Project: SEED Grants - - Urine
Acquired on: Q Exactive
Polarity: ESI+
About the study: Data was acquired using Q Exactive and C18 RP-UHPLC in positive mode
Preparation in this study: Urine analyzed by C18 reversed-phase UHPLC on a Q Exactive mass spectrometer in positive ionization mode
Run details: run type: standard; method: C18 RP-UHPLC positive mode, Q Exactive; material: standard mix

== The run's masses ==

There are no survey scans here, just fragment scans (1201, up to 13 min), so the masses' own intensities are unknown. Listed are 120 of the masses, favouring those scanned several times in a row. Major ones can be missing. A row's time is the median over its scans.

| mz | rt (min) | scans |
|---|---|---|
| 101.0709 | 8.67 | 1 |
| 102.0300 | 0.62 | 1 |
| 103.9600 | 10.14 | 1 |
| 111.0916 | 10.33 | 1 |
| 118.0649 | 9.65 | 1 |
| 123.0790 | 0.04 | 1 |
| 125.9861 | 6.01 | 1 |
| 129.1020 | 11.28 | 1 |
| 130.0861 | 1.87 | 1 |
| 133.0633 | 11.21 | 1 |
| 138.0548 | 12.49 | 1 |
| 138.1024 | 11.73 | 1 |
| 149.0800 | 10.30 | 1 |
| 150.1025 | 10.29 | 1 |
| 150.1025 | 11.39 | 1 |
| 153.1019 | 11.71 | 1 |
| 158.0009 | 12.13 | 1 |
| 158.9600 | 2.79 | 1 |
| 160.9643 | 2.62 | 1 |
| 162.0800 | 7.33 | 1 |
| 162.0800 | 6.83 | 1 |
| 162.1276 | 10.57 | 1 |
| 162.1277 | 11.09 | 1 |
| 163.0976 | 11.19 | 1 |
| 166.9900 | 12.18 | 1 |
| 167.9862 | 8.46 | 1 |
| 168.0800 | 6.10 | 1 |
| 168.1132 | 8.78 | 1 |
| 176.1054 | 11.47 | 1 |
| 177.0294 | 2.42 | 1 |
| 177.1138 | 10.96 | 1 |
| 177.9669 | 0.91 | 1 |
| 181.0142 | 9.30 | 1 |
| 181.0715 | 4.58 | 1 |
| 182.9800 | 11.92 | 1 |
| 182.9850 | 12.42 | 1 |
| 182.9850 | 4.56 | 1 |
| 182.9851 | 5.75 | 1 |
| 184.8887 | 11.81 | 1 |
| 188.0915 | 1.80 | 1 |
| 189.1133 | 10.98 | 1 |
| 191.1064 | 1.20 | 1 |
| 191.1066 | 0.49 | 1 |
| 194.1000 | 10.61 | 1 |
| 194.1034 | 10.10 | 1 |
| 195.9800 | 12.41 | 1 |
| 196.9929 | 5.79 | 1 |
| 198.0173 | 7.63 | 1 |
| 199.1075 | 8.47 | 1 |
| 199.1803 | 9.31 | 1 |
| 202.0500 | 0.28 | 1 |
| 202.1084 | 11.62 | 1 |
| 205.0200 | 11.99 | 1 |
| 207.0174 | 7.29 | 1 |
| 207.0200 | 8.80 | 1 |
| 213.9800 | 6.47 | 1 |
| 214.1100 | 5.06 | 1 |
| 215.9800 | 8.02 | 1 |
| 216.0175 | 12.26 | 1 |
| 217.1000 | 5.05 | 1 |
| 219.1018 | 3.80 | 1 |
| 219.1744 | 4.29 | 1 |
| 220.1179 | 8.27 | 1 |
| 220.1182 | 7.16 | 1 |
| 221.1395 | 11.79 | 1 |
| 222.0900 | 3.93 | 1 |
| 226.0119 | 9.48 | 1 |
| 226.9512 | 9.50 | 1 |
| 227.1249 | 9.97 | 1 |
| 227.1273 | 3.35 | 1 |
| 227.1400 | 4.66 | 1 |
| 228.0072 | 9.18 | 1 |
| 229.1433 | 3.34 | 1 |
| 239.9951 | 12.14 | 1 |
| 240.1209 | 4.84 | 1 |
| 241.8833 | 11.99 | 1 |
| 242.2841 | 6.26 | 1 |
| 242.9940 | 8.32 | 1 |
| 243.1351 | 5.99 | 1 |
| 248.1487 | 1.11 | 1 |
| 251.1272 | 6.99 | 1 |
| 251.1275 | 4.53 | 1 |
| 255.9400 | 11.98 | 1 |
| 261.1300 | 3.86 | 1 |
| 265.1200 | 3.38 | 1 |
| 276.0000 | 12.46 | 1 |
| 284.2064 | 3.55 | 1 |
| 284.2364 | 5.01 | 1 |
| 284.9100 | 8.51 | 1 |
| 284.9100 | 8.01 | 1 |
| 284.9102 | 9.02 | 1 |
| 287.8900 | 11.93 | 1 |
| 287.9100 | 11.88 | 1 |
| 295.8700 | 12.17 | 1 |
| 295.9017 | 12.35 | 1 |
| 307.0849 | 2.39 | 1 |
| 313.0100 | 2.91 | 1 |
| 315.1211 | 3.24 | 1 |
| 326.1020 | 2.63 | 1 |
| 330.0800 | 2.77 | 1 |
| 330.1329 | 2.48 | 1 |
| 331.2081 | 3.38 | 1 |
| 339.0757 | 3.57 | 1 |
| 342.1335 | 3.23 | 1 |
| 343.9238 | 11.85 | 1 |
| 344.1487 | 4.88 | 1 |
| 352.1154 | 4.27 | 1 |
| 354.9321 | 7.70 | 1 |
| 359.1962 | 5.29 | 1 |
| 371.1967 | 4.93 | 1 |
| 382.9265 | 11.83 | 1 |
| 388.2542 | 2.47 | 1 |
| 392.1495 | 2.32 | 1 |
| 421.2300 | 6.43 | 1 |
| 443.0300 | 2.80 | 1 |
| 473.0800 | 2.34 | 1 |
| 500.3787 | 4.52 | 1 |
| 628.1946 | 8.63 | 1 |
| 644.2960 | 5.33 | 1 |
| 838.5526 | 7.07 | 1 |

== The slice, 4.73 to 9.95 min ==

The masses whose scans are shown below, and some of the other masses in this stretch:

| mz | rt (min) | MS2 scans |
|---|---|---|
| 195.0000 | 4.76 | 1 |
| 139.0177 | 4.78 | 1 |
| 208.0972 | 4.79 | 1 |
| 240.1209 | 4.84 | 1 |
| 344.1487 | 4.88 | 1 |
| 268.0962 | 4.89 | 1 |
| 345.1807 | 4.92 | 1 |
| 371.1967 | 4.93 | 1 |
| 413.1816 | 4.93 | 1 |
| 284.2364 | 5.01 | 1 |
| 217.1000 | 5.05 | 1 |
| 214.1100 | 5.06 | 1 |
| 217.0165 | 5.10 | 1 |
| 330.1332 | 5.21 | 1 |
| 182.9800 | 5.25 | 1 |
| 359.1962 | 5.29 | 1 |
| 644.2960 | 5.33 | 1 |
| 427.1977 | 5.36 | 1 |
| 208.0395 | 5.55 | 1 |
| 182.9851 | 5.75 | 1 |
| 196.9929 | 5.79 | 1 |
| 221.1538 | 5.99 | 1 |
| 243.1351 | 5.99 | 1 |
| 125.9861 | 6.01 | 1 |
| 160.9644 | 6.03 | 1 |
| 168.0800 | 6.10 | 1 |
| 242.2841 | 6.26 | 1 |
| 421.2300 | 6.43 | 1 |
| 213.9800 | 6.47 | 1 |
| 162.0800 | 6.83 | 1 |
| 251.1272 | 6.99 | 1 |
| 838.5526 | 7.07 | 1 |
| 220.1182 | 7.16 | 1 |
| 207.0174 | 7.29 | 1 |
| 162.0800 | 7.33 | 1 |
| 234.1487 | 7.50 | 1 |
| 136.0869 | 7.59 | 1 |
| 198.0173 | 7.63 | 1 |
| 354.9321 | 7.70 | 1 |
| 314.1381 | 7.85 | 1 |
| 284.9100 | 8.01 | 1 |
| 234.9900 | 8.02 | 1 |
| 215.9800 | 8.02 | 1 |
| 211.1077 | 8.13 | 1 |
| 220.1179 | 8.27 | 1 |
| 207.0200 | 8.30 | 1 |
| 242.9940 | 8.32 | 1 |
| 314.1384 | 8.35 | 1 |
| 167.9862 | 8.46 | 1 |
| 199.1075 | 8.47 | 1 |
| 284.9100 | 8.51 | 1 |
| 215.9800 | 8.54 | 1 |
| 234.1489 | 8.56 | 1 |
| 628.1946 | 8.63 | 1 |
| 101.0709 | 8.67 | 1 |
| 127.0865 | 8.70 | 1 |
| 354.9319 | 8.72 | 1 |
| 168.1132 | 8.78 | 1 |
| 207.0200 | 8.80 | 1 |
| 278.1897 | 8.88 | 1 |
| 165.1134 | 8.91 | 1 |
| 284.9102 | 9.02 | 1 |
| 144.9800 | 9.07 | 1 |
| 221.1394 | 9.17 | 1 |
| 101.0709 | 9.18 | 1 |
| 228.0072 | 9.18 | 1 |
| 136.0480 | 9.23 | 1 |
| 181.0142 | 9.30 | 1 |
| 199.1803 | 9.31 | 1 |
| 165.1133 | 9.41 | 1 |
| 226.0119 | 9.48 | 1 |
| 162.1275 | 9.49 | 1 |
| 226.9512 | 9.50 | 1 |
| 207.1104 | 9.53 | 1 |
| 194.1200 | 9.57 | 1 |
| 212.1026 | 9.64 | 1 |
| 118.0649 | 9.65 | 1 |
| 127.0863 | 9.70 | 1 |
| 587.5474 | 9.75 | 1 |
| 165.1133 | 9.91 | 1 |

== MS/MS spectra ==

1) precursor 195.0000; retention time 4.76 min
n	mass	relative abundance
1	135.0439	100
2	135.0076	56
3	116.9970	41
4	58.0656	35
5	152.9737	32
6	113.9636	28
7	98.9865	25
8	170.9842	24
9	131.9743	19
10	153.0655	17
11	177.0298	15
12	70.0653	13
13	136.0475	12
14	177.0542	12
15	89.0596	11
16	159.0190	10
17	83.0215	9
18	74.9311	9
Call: No formula scored well. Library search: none.

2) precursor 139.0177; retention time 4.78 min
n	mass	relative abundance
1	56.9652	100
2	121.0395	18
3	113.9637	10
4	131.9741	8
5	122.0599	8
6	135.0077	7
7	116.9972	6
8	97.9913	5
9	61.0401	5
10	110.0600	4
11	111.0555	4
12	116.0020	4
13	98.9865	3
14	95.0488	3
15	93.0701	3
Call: Probably not a sample metabolite as such: calcium adduct ion, CaC4H7N2O+. This scan alone may not settle the call.

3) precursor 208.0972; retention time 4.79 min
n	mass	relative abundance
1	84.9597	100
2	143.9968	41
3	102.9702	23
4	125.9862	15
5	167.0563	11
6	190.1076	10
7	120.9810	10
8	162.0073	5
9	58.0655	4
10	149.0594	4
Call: Probably not a sample metabolite as such: calcium adduct ion, CaC5H18N3O3+.

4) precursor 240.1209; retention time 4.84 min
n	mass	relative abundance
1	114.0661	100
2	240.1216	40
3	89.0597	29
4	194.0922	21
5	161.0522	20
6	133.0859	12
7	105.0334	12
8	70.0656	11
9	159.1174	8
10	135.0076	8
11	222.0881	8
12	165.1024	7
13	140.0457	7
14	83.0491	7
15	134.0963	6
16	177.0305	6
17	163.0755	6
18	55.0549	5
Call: Low-mass fragments fit 165.1024 C9H13N2O+, 134.0963 C9H12N+, 133.0859 C6H13O3+, 89.0597 C4H9O2+, 83.0491 C5H7O+, 70.0656 C4H8N+, 55.0549 C4H7+. No formula scored well. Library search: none.

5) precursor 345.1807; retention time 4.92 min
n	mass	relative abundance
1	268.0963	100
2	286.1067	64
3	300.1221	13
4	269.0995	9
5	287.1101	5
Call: Tentative composition C19H25N2O4+.
Ranked candidates for C19H21NO4 [M+NH4]+:
- CCCOC(=O)c1cccc(N2C(=O)C3C4CCC(C4)C3C2=O)c1 0.12
- CC(C)OC(=O)c1cccc(N2C(=O)C3C4CCC(C4)C3C2=O)c1 0.08
- CC(C)OC(=O)c1cc2cc3c4c(c2oc1=O)CCCN4CCC3 0.04
- not listed 0.76
Peak formulas, by exact mass:
- 268.0963: C16H14NO3+
- 286.1067: C16H16NO4+
- 300.1221: C17H18NO4+

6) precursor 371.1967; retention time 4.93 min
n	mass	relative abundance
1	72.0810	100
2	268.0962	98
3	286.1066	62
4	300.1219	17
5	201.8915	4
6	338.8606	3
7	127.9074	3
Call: Ranked ion formulas (unconfirmed): C21H27N2O4+ 0.51. If right, neutral C21H26N2O4, [M+H]+. Under C21H27N2O4+: assigned product ions: 300.1219 C17H18NO4+, 286.1066 C16H16NO4+, 268.0962 C16H14NO3+, 72.0810 C4H10N+. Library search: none.

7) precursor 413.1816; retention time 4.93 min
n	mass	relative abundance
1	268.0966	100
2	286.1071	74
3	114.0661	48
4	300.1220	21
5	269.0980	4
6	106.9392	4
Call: Ranked ion formulas (unconfirmed): C21H25N4O5+ 0.59. If right, neutral C21H24N4O5, [M+H]+. Under C21H25N4O5+: fragment formulas: 300.1220 C17H18NO4+, 286.1071 C16H16NO4+, 268.0966 C16H14NO3+, 114.0661 C4H8N3O+. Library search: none.

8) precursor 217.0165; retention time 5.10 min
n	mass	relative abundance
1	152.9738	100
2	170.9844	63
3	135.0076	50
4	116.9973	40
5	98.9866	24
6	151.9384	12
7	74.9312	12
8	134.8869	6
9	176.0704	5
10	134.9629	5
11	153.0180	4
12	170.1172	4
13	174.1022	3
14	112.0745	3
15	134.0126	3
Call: Likely inorganic or metal-containing ion.

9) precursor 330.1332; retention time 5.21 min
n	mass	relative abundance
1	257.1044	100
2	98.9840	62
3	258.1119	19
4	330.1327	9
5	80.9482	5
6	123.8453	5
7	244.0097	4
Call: Tentative composition C18H20NO5+.
Peak formulas, by exact mass:
- 257.1044: C15H15NO3+•
- 258.1119: C15H16NO3+
- 330.1327: C18H20NO5+ (precursor)

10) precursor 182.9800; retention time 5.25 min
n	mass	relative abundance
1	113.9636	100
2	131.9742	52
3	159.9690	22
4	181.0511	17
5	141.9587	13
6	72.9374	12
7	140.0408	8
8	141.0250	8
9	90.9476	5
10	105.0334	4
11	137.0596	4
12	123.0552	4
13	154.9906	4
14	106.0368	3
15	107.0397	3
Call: Probably not a sample metabolite as such: iron adduct ion, FeC6H9NS+.

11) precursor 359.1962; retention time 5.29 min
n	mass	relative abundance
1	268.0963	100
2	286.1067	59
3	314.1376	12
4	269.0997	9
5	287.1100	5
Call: Tentative composition C20H27N2O4+. Some main peaks are unassigned, so the spectrum may be mixed.

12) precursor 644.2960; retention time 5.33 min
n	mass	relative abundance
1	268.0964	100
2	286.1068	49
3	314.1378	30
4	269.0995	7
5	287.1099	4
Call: Tentative composition C36H42N3O8+. Another ion of the same compound would help confirm this.
Peak formulas, by exact mass:
- 268.0964: C16H14NO3+
- 286.1068: C16H16NO4+
- 314.1378: C18H20NO4+

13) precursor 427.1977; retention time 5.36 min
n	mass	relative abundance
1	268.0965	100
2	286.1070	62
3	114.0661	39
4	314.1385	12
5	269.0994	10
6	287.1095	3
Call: Low-mass fragments fit 114.0661 C4H8N3O+. Ranked ion formulas (unconfirmed): C22H27N4O5+ 0.22. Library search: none.

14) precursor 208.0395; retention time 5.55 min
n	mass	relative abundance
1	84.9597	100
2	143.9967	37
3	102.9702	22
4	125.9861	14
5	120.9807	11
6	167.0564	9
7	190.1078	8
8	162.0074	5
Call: Probably not a sample metabolite as such: calcium adduct ion, CaC7H10N3O2+.

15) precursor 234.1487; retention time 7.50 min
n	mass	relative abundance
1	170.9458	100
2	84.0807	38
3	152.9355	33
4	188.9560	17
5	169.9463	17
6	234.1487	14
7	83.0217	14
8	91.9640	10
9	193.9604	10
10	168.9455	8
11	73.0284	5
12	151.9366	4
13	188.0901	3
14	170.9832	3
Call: Ion formula C14H20NO2+; adduct and structure open. Some main peaks are unassigned, so the spectrum may be mixed.

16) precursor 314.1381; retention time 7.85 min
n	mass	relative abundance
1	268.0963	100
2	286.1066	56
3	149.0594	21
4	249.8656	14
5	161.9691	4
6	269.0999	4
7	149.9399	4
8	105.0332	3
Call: Likely Coumarin 314, CCOC(=O)c1cc2cc3c4c(c2oc1=O)CCCN4CCC3 or a close isomer (C18H19NO4, [M+H]+). Likely class: Coumarins and derivatives.
Ranked candidates for C18H19NO4 [M+H]+:
- Coumarin 314, CCOC(=O)c1cc2cc3c4c(c2oc1=O)CCCN4CCC3 0.47
- not listed 0.53
Peak formulas, by exact mass:
- 149.0594: C9H9O2+
- 268.0963: C16H14NO3+
- 286.1066: C16H16NO4+

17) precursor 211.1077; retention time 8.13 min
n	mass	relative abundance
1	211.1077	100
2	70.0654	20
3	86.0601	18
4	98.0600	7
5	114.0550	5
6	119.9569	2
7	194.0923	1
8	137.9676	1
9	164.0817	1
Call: Tentatively Cyclic-Pro-hyp, O=C1C2CC(O)CN2C(=O)C2CCCN12 or a related isomer (C10H14N2O3, [M+H]+). Likely class: Carboxylic acids and derivatives.
Peak formulas, by exact mass:
- 70.0654: C4H8N+
- 86.0601: C4H8NO+
- 98.0600: C5H8NO+
- 114.0550: C5H8NO2+
- 211.1077: C10H15N2O3+ (precursor)

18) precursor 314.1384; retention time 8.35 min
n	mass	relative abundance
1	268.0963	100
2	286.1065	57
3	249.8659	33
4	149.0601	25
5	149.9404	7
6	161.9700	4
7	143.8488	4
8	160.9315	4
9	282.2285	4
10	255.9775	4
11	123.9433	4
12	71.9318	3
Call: Likely Coumarin 314, CCOC(=O)c1cc2cc3c4c(c2oc1=O)CCCN4CCC3 or a close isomer (C18H19NO4, [M+H]+). Likely class: Coumarins and derivatives.
Ranked candidates for C18H19NO4 [M+H]+:
- Coumarin 314, CCOC(=O)c1cc2cc3c4c(c2oc1=O)CCCN4CCC3 0.45
- not listed 0.55
Peak formulas, by exact mass:
- 149.0601: C9H9O2+
- 268.0963: C16H14NO3+
- 286.1065: C16H16NO4+

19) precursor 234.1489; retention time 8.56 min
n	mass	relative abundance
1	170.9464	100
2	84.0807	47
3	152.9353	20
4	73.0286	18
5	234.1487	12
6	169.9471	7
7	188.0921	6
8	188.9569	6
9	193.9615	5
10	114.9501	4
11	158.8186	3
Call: Ion formula C14H20NO2+; adduct and structure open. Some main peaks are unassigned, so the spectrum may be mixed.

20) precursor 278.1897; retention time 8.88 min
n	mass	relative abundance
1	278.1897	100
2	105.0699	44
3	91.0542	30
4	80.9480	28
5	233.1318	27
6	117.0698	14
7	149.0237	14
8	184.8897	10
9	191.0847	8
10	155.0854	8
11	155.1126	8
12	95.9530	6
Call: Ion formula C20H24N+; adduct and structure open.
Peak formulas, by exact mass:
- 91.0542: C7H7+
- 105.0699: C8H9+
- 117.0698: C9H9+
- 155.0854: C12H11+
- 191.0847: C15H11+
- 233.1318: C18H17+
- 278.1897: C20H24N+ (precursor)

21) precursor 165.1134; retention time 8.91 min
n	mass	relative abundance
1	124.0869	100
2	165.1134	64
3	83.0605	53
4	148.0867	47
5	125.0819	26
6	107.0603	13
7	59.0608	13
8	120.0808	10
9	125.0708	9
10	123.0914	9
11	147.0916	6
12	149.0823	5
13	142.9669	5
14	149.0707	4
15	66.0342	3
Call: Ion formula C8H13N4+; adduct and structure open.
Peak formulas, by exact mass:
- 59.0608: C2H7N2+
- 83.0605: C4H7N2+
- 107.0603: C6H7N2+
- 123.0914: C7H11N2+
- 124.0869: C6H10N3+
- 125.0819: C5H9N4+
- 148.0867: C8H10N3+
- 149.0823: C7H9N4+
- 165.1134: C8H13N4+ (precursor)

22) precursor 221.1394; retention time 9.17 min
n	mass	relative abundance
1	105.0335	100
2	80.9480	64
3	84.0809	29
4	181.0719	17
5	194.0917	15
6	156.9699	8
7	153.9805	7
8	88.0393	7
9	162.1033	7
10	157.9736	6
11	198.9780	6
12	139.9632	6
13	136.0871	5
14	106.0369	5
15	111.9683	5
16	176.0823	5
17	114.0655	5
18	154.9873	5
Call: Tentative composition C11H17N4O+. Another ion of the same compound would help confirm this.
Peak formulas, by exact mass:
- 84.0809: C5H10N+
- 105.0335: C7H5O+
- 114.0655: C4H8N3O+
- 136.0871: C7H10N3+
- 162.1033: C9H12N3+
- 176.0823: C9H10N3O+

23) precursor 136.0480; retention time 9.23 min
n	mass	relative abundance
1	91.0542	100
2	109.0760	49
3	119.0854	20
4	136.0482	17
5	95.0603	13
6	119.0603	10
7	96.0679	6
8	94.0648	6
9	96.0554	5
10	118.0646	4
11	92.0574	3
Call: Low-mass fragments fit 96.0554 C4H6N3+. No formula scored well. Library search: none.

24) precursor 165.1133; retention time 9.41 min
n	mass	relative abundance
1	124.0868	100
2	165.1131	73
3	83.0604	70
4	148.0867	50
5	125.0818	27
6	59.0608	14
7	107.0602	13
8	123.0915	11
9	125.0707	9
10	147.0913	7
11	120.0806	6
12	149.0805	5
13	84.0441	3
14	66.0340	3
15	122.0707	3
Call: Ion formula C8H13N4+; adduct and structure open.
Peak formulas, by exact mass:
- 59.0608: C2H7N2+
- 83.0604: C4H7N2+
- 107.0602: C6H7N2+
- 123.0915: C7H11N2+
- 124.0868: C6H10N3+
- 125.0818: C5H9N4+
- 148.0867: C8H10N3+
- 165.1131: C8H13N4+ (precursor)

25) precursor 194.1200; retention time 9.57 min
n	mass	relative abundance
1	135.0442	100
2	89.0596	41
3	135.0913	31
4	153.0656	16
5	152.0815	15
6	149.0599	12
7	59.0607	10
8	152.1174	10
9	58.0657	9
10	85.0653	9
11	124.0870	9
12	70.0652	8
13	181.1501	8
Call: Ion formula C11H16NO2+; adduct and structure open.
Peak formulas, by exact mass:
- 58.0657: C3H8N+
- 70.0652: C4H8N+
- 85.0653: C5H9O+
- 135.0442: C8H7O2+
- 149.0599: C9H9O2+

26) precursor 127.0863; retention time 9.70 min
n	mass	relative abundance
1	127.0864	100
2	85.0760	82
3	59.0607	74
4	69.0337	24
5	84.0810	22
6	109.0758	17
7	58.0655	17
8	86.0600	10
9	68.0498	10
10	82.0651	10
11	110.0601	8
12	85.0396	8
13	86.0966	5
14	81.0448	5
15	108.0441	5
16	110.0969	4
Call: Likely formula C6H10N2O ([M+H]+, ion C6H11N2O+).
Ranked candidates for C6H10N2O [M+H]+:
- 2,4-dimethyl-4,5-dihydro-1H-pyrimidin-6-one, CC1=NC(C)CC(=O)N1 0.42
- 2-methyl-1,4,5,6-tetrahydro-1,3-diazepin-7-one, CC1=NCCCC(=O)N1 0.06
- not listed 0.52
Peak formulas, by exact mass:
- 58.0655: C3H8N+
- 59.0607: C2H7N2+
- 68.0498: C4H6N+
- 69.0337: C4H5O+
- 81.0448: C4H5N2+
- 82.0651: C5H8N+
- 84.0810: C5H10N+
- 85.0396: C3H5N2O+
- 85.0760: C4H9N2+
- 86.0600: C4H8NO+
- 109.0758: C6H9N2+
- 110.0601: C6H8NO+
- 127.0864: C6H11N2O+ (precursor)

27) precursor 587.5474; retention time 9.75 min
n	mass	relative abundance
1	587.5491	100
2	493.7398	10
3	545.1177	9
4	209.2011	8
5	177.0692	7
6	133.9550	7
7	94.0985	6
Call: Ion formula C36H72N2NaO2+; adduct and structure open. Another ion of the same compound would help confirm this.

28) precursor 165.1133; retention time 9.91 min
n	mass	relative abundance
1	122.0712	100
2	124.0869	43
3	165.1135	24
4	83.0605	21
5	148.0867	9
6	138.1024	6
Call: Ion formula C8H13N4+; adduct and structure open.
Peak formulas, by exact mass:
- 83.0605: C4H7N2+
- 122.0712: C6H8N3+
- 124.0869: C6H10N3+
- 138.1024: C7H12N3+
- 148.0867: C8H10N3+
- 165.1135: C8H13N4+ (precursor)

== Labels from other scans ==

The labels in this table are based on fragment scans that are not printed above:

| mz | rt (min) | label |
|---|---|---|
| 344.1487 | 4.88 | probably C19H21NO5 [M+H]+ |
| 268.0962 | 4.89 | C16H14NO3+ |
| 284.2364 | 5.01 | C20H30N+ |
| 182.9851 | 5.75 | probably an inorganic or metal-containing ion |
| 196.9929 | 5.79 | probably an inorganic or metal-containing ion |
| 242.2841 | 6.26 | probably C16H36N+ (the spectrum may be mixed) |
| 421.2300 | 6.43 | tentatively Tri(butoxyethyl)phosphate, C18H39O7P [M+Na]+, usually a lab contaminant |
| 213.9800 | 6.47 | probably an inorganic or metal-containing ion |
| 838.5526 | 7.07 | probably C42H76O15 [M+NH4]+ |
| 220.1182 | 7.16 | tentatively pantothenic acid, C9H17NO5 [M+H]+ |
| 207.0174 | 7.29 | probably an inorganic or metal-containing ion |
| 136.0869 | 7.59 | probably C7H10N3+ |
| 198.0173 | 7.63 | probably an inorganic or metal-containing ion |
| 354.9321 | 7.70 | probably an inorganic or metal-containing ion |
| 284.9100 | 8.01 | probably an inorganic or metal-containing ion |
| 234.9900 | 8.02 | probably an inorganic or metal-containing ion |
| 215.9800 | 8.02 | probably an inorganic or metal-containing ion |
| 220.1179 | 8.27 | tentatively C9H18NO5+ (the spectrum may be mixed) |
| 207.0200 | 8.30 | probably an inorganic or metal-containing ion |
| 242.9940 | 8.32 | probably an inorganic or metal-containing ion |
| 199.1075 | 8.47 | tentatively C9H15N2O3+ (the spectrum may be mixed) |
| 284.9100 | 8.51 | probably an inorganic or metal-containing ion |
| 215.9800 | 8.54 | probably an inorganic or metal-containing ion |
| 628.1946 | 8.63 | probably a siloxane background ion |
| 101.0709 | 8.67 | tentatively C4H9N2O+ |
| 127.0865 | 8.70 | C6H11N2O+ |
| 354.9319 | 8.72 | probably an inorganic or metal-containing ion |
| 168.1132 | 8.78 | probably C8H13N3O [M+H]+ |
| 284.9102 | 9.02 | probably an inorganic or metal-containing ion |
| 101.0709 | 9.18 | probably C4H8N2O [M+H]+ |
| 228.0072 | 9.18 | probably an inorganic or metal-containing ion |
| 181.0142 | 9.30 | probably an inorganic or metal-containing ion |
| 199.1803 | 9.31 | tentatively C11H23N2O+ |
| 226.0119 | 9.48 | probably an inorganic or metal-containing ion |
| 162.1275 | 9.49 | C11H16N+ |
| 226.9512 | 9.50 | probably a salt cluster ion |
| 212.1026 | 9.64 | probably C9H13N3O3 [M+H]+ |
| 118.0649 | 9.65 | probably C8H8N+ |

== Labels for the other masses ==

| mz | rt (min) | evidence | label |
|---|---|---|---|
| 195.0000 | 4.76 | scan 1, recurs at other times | not assigned (perhaps background, or a peak's tail) |
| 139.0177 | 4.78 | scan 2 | probably a calcium adduct ion |
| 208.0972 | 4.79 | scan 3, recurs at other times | probably a calcium adduct ion (perhaps background, or a peak's tail) |
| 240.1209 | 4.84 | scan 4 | not assigned |
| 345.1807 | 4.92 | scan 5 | tentatively C19H25N2O4+ |
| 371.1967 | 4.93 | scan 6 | not assigned |
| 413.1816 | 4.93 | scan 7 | not assigned |
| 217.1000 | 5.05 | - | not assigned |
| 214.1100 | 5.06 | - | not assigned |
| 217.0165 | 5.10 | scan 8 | probably an inorganic or metal-containing ion |
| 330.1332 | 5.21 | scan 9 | tentatively C18H20NO5+ |
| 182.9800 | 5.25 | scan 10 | probably an iron adduct ion |
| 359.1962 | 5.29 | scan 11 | tentatively C20H27N2O4+ (the spectrum may be mixed) |
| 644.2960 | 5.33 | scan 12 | tentatively C36H42N3O8+ |
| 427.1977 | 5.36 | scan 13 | not assigned |
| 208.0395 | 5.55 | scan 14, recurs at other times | probably a calcium adduct ion (perhaps background, or a peak's tail) |
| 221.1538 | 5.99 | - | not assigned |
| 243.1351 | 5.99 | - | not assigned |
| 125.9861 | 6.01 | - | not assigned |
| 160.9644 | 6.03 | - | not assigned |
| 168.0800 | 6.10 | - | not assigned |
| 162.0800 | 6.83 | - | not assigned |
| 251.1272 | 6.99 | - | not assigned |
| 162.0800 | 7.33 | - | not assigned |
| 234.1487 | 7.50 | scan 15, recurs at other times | probably C14H20NO2+ (the spectrum may be mixed) (perhaps background, or a peak's tail) |
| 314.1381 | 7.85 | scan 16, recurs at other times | likely Coumarin 314 or an isomer, C18H19NO4 [M+H]+, usually a lab contaminant (perhaps background, or a peak's tail) |
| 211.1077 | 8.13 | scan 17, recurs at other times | tentatively Cyclic-Pro-hyp or an isomer, C10H14N2O3 [M+H]+ (perhaps background, or a peak's tail) |
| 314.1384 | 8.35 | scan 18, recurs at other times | likely Coumarin 314 or an isomer, C18H19NO4 [M+H]+, usually a lab contaminant (perhaps background, or a peak's tail) |
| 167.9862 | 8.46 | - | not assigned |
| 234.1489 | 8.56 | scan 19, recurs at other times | probably C14H20NO2+ (the spectrum may be mixed) (perhaps background, or a peak's tail) |
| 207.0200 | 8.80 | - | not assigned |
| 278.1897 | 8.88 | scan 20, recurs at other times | C20H24N+ (perhaps background, or a peak's tail) |
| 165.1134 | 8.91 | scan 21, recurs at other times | C8H13N4+ (perhaps background, or a peak's tail) |
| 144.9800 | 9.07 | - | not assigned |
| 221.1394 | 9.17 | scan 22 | tentatively C11H17N4O+ |
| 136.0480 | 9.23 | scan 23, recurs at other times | not assigned (perhaps background, or a peak's tail) |
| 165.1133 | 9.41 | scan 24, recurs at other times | C8H13N4+ (perhaps background, or a peak's tail) |
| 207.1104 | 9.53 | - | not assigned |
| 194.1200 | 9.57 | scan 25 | C11H16NO2+ |
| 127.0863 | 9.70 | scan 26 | probably C6H10N2O [M+H]+ |
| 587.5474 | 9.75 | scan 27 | probably C36H72N2NaO2+ |
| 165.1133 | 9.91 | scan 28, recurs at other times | C8H13N4+ (perhaps background, or a peak's tail) |